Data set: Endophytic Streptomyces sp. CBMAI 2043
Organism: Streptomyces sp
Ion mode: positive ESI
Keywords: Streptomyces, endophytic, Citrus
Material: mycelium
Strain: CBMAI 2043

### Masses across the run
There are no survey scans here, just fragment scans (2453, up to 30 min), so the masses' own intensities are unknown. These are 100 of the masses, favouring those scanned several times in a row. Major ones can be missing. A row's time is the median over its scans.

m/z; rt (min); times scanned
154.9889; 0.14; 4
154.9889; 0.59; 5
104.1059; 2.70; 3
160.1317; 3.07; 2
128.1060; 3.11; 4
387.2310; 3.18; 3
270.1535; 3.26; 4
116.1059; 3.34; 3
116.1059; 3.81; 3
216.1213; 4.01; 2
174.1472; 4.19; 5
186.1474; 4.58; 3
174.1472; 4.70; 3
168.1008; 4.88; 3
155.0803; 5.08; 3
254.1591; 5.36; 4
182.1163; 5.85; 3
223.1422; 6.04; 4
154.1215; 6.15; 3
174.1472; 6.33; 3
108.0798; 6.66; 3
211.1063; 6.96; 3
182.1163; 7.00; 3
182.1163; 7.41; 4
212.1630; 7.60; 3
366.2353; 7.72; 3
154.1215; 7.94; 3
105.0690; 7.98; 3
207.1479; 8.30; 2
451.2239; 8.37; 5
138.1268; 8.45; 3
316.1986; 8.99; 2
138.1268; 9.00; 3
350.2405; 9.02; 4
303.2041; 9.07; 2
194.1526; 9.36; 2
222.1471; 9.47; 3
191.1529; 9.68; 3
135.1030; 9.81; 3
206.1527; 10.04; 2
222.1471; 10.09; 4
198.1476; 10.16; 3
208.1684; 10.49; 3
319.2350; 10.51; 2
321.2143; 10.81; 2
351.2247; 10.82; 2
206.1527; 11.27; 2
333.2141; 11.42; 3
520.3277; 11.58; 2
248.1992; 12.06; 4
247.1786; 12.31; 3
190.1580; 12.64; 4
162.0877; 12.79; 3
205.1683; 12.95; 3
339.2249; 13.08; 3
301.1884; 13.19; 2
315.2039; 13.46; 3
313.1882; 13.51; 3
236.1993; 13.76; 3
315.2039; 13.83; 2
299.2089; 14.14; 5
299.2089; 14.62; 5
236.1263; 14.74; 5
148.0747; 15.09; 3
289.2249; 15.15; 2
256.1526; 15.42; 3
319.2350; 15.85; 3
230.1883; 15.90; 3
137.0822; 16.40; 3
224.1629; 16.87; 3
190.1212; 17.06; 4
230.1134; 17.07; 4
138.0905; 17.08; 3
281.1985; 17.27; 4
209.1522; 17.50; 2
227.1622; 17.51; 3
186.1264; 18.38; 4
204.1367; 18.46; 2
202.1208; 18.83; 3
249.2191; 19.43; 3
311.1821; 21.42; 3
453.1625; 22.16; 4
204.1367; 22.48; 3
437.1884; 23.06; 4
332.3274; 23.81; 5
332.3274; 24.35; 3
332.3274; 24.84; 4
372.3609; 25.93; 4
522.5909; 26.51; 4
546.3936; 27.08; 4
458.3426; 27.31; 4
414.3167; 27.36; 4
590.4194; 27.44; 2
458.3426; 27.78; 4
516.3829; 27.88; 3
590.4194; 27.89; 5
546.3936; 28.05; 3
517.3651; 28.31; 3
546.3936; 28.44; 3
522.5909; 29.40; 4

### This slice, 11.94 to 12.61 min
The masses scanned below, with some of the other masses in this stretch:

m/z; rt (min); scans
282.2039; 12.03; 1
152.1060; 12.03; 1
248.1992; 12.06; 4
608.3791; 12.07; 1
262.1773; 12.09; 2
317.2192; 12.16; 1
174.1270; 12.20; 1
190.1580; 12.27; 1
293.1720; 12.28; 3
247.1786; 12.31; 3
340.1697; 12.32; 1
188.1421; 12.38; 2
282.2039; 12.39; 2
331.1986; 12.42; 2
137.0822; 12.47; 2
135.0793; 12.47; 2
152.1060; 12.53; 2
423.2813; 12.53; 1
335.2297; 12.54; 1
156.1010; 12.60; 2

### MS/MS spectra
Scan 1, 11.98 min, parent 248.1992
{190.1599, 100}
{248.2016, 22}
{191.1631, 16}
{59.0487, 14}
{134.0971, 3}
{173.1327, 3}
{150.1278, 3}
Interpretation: The ion is C16H26NO+. (p = 0.98).
Annotated peaks: m/z 248.2016 precursor; m/z 190.1599 C13H20N+; m/z 59.0487 C3H7O+

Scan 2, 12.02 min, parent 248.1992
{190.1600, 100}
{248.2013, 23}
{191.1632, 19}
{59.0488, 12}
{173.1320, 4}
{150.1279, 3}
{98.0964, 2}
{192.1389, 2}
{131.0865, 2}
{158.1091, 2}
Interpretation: The ion is C16H26NO+. (p = 0.98).
Annotated peaks: m/z 248.2013 precursor; m/z 190.1600 C13H20N+; m/z 59.0488 C3H7O+

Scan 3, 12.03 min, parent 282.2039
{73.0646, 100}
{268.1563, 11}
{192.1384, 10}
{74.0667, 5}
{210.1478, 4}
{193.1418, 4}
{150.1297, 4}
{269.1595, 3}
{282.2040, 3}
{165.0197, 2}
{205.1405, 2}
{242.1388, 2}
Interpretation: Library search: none. Candidate ion formulas, none certain: C16H28NO3+ 0.48.

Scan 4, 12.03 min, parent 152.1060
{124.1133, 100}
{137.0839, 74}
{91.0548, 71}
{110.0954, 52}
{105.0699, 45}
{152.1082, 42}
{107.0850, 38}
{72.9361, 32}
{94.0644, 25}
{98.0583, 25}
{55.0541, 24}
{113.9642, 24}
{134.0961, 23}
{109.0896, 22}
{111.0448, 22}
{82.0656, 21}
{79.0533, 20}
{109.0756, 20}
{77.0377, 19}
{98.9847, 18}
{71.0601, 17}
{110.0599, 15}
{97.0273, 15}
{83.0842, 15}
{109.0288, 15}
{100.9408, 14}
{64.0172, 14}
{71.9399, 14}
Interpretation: Ion formula probably C9H14NO+. This spectrum alone may not be enough to confirm it. (p = 0.72).
Annotated peaks: m/z 152.1082 precursor; m/z 137.0839 C8H11NO+•; m/z 134.0961 C9H12N+; m/z 110.0599 C6H8NO+; m/z 107.0850 C8H11+; m/z 105.0699 C8H9+; m/z 94.0644 C6H8N+; m/z 91.0548 C7H7+; m/z 82.0656 C5H8N+; m/z 77.0377 C6H5+; m/z 64.0172 C4H2N+; m/z 55.0541 C4H7+

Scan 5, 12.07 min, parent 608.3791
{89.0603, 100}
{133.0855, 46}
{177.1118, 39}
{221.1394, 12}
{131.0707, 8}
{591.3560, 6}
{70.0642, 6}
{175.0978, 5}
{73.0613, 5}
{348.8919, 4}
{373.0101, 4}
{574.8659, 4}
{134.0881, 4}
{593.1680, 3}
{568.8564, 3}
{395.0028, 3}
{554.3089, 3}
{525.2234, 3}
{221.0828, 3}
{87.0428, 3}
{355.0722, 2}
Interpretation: [M+NH4]+ of C26H54O14: HO-PEG13-OH, OCCOCCOCCOCCOCCOCCOCCOCCOCCOCCOCCOCCOCCO. (p = 0.94). Likely class: Organooxygen compounds.
Annotated peaks: m/z 591.3560 C26H55O14+; m/z 221.1394 C10H21O5+ (piece *CCOCCOCCOCCOCCO); m/z 177.1118 C8H17O4+ (piece *CCOCCOCCOCCO); m/z 133.0855 C6H13O3+ (piece *CCOCCOCCO); m/z 131.0707 C6H11O3+; m/z 89.0603 C4H9O2+ (piece *CCOCCO)
Candidates for C26H54O14 [M+NH4]+, with the chance of each: 94% HO-PEG13-OH, OCCOCCOCCOCCOCCOCCOCCOCCOCCOCCOCCOCCOCCO; 6% something else

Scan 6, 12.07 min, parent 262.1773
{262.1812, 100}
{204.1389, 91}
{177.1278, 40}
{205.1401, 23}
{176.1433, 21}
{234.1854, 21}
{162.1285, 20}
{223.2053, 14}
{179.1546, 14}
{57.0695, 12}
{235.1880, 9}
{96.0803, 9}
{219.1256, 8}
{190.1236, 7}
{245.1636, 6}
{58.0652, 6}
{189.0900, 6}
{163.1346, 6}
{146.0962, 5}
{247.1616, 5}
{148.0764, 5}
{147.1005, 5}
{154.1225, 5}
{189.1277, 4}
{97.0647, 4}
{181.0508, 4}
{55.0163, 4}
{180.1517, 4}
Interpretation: Ion formula probably C16H24NO2+. (p = 0.84).
Annotated peaks: m/z 262.1812 precursor; m/z 234.1854 C15H24NO+; m/z 204.1389 C13H18NO+; m/z 190.1236 C12H16NO+; m/z 189.1277 C13H17O+; m/z 177.1278 C12H17O+; m/z 176.1433 C12H18N+; m/z 162.1285 C11H16N+; m/z 154.1225 C9H16NO+; m/z 148.0764 C9H10NO+; m/z 146.0962 C10H12N+; m/z 97.0647 C6H9O+; m/z 96.0803 C6H10N+; m/z 58.0652 C3H8N+; m/z 57.0695 C4H9+

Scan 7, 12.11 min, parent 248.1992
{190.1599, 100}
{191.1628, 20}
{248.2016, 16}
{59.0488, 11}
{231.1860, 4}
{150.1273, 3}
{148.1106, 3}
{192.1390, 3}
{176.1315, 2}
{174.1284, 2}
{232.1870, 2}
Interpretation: The ion is C16H26NO+. (p = 0.98).
Annotated peaks: m/z 248.2016 precursor; m/z 190.1599 C13H20N+; m/z 59.0488 C3H7O+

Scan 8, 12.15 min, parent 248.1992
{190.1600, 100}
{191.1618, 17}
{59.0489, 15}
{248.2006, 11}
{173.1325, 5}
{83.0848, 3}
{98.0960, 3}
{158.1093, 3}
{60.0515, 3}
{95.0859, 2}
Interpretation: The ion is C16H26NO+. (p = 0.98).
Annotated peaks: m/z 248.2006 precursor; m/z 190.1600 C13H20N+; m/z 173.1325 C13H17+; m/z 59.0489 C3H7O+

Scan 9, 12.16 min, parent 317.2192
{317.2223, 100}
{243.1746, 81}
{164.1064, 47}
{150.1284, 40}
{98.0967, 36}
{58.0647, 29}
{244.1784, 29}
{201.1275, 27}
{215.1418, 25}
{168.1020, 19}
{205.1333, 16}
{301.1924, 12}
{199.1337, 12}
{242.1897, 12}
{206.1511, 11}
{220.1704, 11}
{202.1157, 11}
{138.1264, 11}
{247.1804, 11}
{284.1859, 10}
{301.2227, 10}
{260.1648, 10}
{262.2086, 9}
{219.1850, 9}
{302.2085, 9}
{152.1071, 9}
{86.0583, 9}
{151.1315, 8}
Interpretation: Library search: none. Candidate ion formulas, none certain: C19H29N2O2+ 0.72. Top candidate: [M+H]+ of C19H28N2O2. Under C19H29N2O2+: fragments: 301.1924 C18H25N2O2+, 260.1648 C16H22NO2+, 247.1804 C15H23N2O+, 243.1746 C17H23O+, 242.1897 C17H24N+, 220.1704 C14H22NO+, 219.1850 C14H23N2+, 205.1333 C12H17N2O+, 201.1275 C14H17O+, 168.1020 C9H14NO2+, 164.1064 C10H14NO+, 152.1071 C9H14NO+, 150.1284 C10H16N+, 98.0967 C6H12N+, 58.0647 C3H8N+. Neutral losses: C2H5NO2 to 242.1897.

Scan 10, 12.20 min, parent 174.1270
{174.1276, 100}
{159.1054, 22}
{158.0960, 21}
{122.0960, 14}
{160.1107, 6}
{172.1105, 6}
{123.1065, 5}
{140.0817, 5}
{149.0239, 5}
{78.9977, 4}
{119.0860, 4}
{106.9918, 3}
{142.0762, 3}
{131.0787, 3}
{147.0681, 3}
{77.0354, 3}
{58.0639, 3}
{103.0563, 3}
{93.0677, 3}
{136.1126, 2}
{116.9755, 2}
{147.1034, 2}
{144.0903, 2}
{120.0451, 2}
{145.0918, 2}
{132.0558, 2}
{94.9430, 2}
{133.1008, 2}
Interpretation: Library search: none. No confident formula. Small ions: 158.0960 C11H12N+, 136.1126 C9H14N+, 133.1008 C10H13+, 122.0960 C8H12N+, 119.0860 C9H11+.

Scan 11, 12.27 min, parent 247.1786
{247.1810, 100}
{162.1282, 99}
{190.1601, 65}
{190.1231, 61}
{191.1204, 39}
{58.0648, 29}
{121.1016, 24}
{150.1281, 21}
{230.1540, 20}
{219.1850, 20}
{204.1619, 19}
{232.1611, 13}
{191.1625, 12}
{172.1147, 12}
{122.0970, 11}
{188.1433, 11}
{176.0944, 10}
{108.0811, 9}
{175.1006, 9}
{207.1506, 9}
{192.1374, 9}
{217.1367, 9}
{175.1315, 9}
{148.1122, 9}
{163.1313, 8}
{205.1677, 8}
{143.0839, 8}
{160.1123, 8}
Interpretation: Ion C15H23N2O+, likely [M+H]+ of C15H22N2O; structure open. (p = 0.84).
Annotated peaks: m/z 247.1810 precursor; m/z 230.1540 C15H20NO+; m/z 219.1850 C14H23N2+; m/z 204.1619 C13H20N2+•; m/z 192.1374 C12H18NO+; m/z 190.1601 C13H20N+; m/z 190.1231 C12H16NO+; m/z 188.1433 C13H18N+; m/z 176.0944 C10H12N2O+•; m/z 162.1282 C11H16N+; m/z 160.1123 C11H14N+; m/z 150.1281 C10H16N+; m/z 148.1122 C10H14N+; m/z 122.0970 C8H12N+; m/z 121.1016 C9H13+; m/z 108.0811 C7H10N+; m/z 58.0648 C3H8N+

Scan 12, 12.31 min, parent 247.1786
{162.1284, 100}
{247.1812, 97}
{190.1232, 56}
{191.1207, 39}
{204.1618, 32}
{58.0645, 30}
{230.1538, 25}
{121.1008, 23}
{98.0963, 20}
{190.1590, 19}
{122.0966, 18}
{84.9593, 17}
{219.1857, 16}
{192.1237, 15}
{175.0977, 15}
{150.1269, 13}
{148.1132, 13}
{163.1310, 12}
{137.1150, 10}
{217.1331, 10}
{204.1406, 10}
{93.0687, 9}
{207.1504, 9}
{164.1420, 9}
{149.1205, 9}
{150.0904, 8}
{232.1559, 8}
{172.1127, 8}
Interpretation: Ion C15H23N2O+, likely [M+H]+ of C15H22N2O; structure open. (p = 0.83).
Annotated peaks: m/z 247.1812 precursor; m/z 230.1538 C15H20NO+; m/z 219.1857 C14H23N2+; m/z 217.1331 C13H17N2O+; m/z 207.1504 C12H19N2O+; m/z 204.1618 C13H20N2+•; m/z 190.1590 C13H20N+; m/z 190.1232 C12H16NO+; m/z 172.1127 C12H14N+; m/z 162.1284 C11H16N+; m/z 150.1269 C10H16N+; m/z 122.0966 C8H12N+; m/z 121.1008 C9H13+; m/z 98.0963 C6H12N+; m/z 58.0645 C3H8N+

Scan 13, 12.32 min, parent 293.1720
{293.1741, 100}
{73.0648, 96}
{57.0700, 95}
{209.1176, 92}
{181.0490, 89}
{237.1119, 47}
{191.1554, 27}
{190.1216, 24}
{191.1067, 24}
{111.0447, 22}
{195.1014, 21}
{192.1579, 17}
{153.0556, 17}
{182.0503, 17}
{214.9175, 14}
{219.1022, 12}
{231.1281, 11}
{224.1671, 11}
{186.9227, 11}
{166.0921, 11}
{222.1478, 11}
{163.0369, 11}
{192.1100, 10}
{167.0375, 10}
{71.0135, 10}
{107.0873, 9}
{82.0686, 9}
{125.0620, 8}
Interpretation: The ion is C17H25O4+. (p = 0.95).
Annotated peaks: m/z 293.1741 precursor; m/z 237.1119 C13H17O4+; m/z 219.1022 C13H15O3+; m/z 209.1176 C12H17O3+; m/z 195.1014 C11H15O3+; m/z 191.1067 C12H15O2+; m/z 181.0490 C9H9O4+; m/z 153.0556 C8H9O3+; m/z 111.0447 C6H7O2+; m/z 73.0648 C4H9O+; m/z 71.0135 C3H3O2+; m/z 57.0700 C4H9+

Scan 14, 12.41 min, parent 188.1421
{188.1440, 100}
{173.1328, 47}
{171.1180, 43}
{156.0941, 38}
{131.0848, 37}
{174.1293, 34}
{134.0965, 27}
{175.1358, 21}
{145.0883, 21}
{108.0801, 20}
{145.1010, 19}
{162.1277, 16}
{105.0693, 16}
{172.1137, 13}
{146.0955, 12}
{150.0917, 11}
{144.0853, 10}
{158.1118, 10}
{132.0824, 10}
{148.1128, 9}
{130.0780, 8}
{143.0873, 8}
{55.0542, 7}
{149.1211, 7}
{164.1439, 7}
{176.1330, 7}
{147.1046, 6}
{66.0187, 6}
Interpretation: Ion formula probably C13H18N+. (p = 0.82).
Annotated peaks: m/z 188.1440 precursor; m/z 175.1358 C12H17N+•; m/z 162.1277 C11H16N+; m/z 156.0941 C12H12+•; m/z 148.1128 C10H14N+; m/z 145.1010 C11H13+; m/z 145.0883 C10H11N+•; m/z 134.0965 C9H12N+; m/z 131.0848 C10H11+; m/z 130.0780 C10H10+•; m/z 108.0801 C7H10N+; m/z 105.0693 C8H9+; m/z 55.0542 C4H7+

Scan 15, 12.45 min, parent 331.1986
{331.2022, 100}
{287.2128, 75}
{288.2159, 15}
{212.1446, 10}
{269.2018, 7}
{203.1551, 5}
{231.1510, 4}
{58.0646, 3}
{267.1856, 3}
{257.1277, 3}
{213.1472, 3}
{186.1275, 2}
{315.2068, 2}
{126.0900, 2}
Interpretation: The ion is best explained as C19H27N2O3+.
Annotated peaks: m/z 331.2022 precursor; m/z 287.2128 C18H27N2O+; m/z 269.2018 C18H25N2+; m/z 212.1446 C15H18N+; m/z 203.1551 C13H19N2+

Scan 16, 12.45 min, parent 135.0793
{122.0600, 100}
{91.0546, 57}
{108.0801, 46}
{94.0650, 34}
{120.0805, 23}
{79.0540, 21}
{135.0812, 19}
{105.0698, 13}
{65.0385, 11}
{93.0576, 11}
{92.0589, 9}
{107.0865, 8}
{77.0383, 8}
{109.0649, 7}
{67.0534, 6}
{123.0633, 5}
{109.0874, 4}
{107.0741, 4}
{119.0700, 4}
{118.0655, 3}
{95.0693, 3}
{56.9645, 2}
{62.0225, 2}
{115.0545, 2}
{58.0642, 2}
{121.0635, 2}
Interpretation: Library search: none. No confident formula. Neutral losses: CH2O to 105.0698. Small ions: 109.0649 C7H9O+, 105.0698 C8H9+, 94.0650 C6H8N+, 91.0546 C7H7+, 79.0540 C6H7+, 77.0383 C6H5+, 67.0534 C5H7+, 65.0385 C5H5+. Possible markers: 91.0546 (benzyl or tropylium).

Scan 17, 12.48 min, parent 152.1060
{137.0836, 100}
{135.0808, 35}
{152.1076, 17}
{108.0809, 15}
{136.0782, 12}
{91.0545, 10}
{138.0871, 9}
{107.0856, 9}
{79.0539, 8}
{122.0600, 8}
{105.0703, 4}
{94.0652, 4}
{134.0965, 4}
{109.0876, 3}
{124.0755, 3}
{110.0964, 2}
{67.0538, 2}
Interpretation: Ion C9H14NO+, likely [M+H]+ of C9H13NO; structure open. (p = 0.98).
Annotated peaks: m/z 152.1076 precursor; m/z 137.0836 C8H11NO+•; m/z 135.0808 C9H11O+; m/z 122.0600 C7H8NO+; m/z 108.0809 C7H10N+; m/z 107.0856 C8H11+; m/z 91.0545 C7H7+; m/z 79.0539 C6H7+

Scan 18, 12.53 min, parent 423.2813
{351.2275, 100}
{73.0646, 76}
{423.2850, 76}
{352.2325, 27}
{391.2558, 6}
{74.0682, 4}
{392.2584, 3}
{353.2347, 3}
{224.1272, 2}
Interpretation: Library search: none. Candidate ion formulas, none certain: C23H39N2O5+ 0.54. Under C23H39N2O5+: fragment formulas: 351.2275 C19H31N2O4+, 73.0646 C4H9O+.

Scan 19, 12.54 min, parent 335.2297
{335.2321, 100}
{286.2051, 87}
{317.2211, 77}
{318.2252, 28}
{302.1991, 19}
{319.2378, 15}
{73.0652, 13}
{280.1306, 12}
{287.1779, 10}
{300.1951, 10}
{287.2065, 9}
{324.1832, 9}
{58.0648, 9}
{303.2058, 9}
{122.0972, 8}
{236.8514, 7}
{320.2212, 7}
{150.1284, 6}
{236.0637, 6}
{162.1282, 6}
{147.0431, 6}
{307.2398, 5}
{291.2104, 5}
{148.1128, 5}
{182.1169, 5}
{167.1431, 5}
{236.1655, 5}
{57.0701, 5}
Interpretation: Ion C19H31N2O3+, likely [M+H]+ of C19H30N2O3; structure open. (p = 0.74).
Annotated peaks: m/z 335.2321 precursor; m/z 317.2211 C19H29N2O2+; m/z 307.2398 C18H31N2O2+; m/z 303.2058 C18H27N2O2+; m/z 302.1991 C18H26N2O2+•; m/z 300.1951 C19H26NO2+; m/z 286.2051 C18H26N2O+•; m/z 236.1655 C14H22NO2+; m/z 182.1169 C10H16NO2+; m/z 167.1431 C11H19O+; m/z 162.1282 C11H16N+; m/z 150.1284 C10H16N+; m/z 148.1128 C10H14N+; m/z 122.0972 C8H12N+; m/z 73.0652 C4H9O+; m/z 58.0648 C3H8N+; m/z 57.0701 C4H9+

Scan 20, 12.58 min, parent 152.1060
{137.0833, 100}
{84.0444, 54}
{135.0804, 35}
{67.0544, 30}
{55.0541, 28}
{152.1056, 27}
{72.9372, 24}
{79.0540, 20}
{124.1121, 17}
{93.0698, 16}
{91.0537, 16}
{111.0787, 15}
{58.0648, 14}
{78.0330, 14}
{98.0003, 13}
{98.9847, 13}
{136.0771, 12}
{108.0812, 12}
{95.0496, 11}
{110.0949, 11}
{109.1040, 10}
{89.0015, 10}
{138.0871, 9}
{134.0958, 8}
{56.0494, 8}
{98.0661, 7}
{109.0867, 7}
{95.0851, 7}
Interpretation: The ion is C9H14NO+. (p = 0.98).
Annotated peaks: m/z 152.1056 precursor; m/z 137.0833 C8H11NO+•; m/z 135.0804 C9H11O+; m/z 134.0958 C9H12N+; m/z 124.1121 C8H14N+; m/z 108.0812 C7H10N+; m/z 95.0851 C7H11+; m/z 95.0496 C6H7O+; m/z 93.0698 C7H9+; m/z 91.0537 C7H7+; m/z 84.0444 C4H6NO+; m/z 79.0540 C6H7+; m/z 78.0330 C5H4N+; m/z 67.0544 C5H7+; m/z 58.0648 C3H8N+; m/z 56.0494 C3H6N+; m/z 55.0541 C4H7+

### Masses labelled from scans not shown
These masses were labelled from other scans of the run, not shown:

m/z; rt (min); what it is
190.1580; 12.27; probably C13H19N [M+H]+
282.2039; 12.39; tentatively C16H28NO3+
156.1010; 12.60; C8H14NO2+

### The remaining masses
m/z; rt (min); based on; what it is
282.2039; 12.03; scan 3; unknown
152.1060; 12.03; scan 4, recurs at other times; tentatively C9H14NO+ (perhaps background, or a peak's tail)
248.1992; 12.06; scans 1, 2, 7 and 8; C16H26NO+
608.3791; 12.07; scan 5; HO-PEG13-OH, C26H54O14 [M+NH4]+, usually a lab contaminant
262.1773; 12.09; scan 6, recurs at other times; tentatively C16H24NO2+ (perhaps background, or a peak's tail)
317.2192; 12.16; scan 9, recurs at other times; unknown (perhaps background, or a peak's tail)
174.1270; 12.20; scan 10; unknown
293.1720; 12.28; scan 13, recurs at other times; C17H25O4+ (perhaps background, or a peak's tail)
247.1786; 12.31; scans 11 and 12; probably C15H22N2O [M+H]+
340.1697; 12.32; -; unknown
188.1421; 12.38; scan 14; tentatively C13H18N+
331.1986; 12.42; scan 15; C19H27N2O3+
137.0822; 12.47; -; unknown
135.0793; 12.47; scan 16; unknown
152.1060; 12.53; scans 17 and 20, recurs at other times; probably C9H13NO [M+H]+ (perhaps background, or a peak's tail)
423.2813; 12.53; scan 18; unknown
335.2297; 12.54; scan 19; probably C19H30N2O3 [M+H]+